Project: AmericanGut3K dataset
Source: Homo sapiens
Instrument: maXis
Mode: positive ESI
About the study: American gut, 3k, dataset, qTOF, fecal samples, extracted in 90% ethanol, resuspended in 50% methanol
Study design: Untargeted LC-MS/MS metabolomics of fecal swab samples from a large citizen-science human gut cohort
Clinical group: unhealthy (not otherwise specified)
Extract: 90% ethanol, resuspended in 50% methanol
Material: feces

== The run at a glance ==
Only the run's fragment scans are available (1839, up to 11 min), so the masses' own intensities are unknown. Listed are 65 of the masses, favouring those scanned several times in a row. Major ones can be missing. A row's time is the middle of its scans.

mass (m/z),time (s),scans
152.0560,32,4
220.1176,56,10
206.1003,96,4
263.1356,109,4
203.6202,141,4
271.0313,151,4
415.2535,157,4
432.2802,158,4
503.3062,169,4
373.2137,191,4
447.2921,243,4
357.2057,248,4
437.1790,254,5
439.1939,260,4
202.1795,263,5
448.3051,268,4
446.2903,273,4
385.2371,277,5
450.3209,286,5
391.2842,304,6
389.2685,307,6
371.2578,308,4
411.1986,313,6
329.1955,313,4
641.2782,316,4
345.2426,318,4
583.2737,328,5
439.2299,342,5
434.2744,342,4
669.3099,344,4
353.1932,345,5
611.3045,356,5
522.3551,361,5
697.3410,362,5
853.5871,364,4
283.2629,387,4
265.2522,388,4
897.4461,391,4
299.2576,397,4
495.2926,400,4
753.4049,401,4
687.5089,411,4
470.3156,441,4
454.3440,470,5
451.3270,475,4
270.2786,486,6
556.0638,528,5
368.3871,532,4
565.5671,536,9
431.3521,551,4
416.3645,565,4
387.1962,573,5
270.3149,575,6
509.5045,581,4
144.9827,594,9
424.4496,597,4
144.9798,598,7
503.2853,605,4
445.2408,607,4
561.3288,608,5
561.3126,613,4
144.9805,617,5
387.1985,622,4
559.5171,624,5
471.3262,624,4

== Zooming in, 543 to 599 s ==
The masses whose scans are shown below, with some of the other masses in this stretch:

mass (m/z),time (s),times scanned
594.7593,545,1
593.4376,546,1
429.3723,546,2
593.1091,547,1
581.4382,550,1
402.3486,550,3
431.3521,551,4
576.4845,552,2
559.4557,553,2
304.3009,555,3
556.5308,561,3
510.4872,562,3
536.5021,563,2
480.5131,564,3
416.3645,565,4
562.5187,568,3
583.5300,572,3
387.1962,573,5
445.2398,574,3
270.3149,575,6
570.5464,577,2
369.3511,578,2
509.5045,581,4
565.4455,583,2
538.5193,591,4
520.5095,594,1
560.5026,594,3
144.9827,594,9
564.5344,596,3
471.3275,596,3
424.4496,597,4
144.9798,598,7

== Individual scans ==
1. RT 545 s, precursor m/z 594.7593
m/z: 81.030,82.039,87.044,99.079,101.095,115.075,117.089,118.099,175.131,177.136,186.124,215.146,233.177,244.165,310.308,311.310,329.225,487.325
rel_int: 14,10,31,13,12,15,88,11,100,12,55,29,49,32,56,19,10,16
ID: By mass alone: 115.075 C6H11O2+, 87.044 C4H7O2+, 82.039 C3H4N3+. No formula scored well. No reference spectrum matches.

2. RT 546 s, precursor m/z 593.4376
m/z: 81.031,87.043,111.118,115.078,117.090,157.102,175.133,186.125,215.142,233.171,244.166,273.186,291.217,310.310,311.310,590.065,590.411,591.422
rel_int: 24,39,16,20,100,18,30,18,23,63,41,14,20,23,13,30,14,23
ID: By mass alone: 87.043 C4H7O2+. No formula scored well. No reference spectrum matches.

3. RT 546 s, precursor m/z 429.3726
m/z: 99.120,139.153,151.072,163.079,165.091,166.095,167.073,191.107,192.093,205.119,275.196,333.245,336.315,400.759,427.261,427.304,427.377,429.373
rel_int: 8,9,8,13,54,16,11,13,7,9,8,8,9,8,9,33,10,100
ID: Best ion formula, uncertain: C29H49O2+.

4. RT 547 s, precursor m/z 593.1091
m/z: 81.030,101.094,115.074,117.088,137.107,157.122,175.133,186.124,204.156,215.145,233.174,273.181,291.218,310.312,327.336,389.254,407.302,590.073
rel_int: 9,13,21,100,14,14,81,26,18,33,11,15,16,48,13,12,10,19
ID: By mass alone: 157.122 C9H17O2+, 137.107 C8H13N2+. No formula scored well. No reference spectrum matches.

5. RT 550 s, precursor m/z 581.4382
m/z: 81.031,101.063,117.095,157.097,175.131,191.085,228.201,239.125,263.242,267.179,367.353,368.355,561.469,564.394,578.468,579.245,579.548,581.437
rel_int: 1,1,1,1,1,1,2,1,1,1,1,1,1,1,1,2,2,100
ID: Best ion formula, uncertain: C32H62NaO7+. A better scan would help confirm this.

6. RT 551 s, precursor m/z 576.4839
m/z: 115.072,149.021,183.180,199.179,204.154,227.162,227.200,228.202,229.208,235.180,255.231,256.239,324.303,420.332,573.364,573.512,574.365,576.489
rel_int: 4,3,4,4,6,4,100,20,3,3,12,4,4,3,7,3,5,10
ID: Best ion formula, uncertain: C32H66NO7+. Another ion of the same compound would help confirm this. Confidence 0.86.
Peak formulas, by exact mass: 255.231: C16H31O2+; 227.200: C14H27O2+; 227.162: C13H23O3+

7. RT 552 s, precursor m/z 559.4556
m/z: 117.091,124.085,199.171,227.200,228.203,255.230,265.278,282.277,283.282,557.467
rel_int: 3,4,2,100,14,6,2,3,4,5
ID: Ion formula C32H63O7+; adduct and structure open. A better scan would help confirm this. Confidence 0.91.
Peak formulas, by exact mass: 255.230: C16H31O2+; 227.200: C14H27O2+
Possible structures for C32H62O7 [M+H]+ (probability): 0.16 CCCCCCCCCCCC(=O)OCCOCCOCCOCCOC(=O)CCCCCCCCCCC; 0.84 other

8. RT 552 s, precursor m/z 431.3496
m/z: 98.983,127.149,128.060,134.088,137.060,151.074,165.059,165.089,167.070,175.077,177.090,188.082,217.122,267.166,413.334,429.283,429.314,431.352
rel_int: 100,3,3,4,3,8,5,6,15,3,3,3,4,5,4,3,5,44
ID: Best ion formula, uncertain: C28H47O3+. A better scan would help confirm this. Some main peaks are unassigned, so the spectrum may be mixed.

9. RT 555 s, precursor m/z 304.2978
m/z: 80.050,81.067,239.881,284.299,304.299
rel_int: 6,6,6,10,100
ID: Ion formula C21H38N+; adduct and structure open. A better scan would help confirm this.

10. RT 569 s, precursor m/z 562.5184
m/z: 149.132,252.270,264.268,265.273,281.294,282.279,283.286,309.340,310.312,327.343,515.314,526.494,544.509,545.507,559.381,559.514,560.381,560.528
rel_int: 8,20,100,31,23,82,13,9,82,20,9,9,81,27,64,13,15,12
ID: [M+H]+ of Cer 18:1;O2/18:2, C36H67NO3 (rule-based lipid annotation).
Peak formulas, by exact mass: 526.494: C36H64NO+ (loss of 2 H2O); 282.279: C18H36NO+; 264.268: C18H34N+; 149.132: C11H17+

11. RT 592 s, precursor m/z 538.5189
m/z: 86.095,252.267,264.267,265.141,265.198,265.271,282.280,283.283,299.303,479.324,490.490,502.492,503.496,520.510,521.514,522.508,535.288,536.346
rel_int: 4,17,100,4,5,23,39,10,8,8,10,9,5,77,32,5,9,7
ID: Lipid: Cer 18:1;O2/16:0 (C34H67NO3, [M+H]+). Double-bond positions are not determined.
Peak formulas, by exact mass: 264.267: C18H34N+; 252.267: C17H34N+

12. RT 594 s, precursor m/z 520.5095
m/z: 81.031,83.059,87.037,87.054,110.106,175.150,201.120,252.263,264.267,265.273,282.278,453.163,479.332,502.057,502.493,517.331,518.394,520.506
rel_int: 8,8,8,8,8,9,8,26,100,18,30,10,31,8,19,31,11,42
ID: Comes out with scan 11, and the two masses fit one molecule, C34H67NO3, as [M+H]+ there and [M+H-H2O]+ here. That would make the ion C34H66NO2+.
Peak formulas, by exact mass: 520.506: precursor; 502.493: C34H64NO+ (loss of H2O); 282.278: C18H36NO+; 264.267: C18H34N+

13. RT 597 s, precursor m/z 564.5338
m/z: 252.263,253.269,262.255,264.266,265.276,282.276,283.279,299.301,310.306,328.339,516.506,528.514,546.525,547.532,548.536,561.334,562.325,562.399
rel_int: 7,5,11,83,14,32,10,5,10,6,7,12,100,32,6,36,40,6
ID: Fragments are those of a ceramide. Mass fits Cer 18:1;O2/18:1, C36H69NO3, as [M+H]+.
Peak formulas, by exact mass: 528.514: C36H66NO+ (loss of 2 H2O); 264.266: C18H34N+

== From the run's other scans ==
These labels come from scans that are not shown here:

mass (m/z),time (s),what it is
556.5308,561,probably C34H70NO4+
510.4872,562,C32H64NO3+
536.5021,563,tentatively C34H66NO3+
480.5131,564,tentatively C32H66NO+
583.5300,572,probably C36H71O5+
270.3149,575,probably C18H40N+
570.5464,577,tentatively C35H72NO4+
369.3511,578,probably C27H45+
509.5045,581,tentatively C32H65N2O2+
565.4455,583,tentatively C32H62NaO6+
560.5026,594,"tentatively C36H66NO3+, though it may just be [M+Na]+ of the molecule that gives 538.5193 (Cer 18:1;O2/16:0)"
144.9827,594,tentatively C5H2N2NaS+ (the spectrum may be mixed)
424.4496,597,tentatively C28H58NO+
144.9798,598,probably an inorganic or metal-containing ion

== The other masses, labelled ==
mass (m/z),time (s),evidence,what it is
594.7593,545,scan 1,unlabelled
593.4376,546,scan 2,unlabelled
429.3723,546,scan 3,tentatively C29H49O2+
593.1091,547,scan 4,unlabelled
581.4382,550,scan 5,tentatively C32H62NaO7+
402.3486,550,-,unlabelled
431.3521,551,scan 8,tentatively C28H47O3+ (the spectrum may be mixed)
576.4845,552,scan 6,tentatively C32H66NO7+
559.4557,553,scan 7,probably C32H63O7+
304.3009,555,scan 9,probably C21H38N+
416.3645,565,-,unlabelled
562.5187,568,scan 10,"Cer 18:1;O2/18:2, C36H67NO3 [M+H]+"
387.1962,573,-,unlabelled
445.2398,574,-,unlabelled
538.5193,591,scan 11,"Cer 18:1;O2/16:0, C34H67NO3 [M+H]+"
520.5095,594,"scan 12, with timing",probably [M+H-H2O]+ of the molecule that gives 538.5193 (Cer 18:1;O2/16:0)
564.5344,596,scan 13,"Cer 18:1;O2/18:1, C36H69NO3 [M+H]+"
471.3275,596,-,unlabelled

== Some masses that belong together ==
- At 591 s, 2 masses probably come from one molecule, Cer 18:1;O2/16:0 (C34H67NO3): 538.5193 [M+H]+ and 520.5095 [M+H-H2O]+.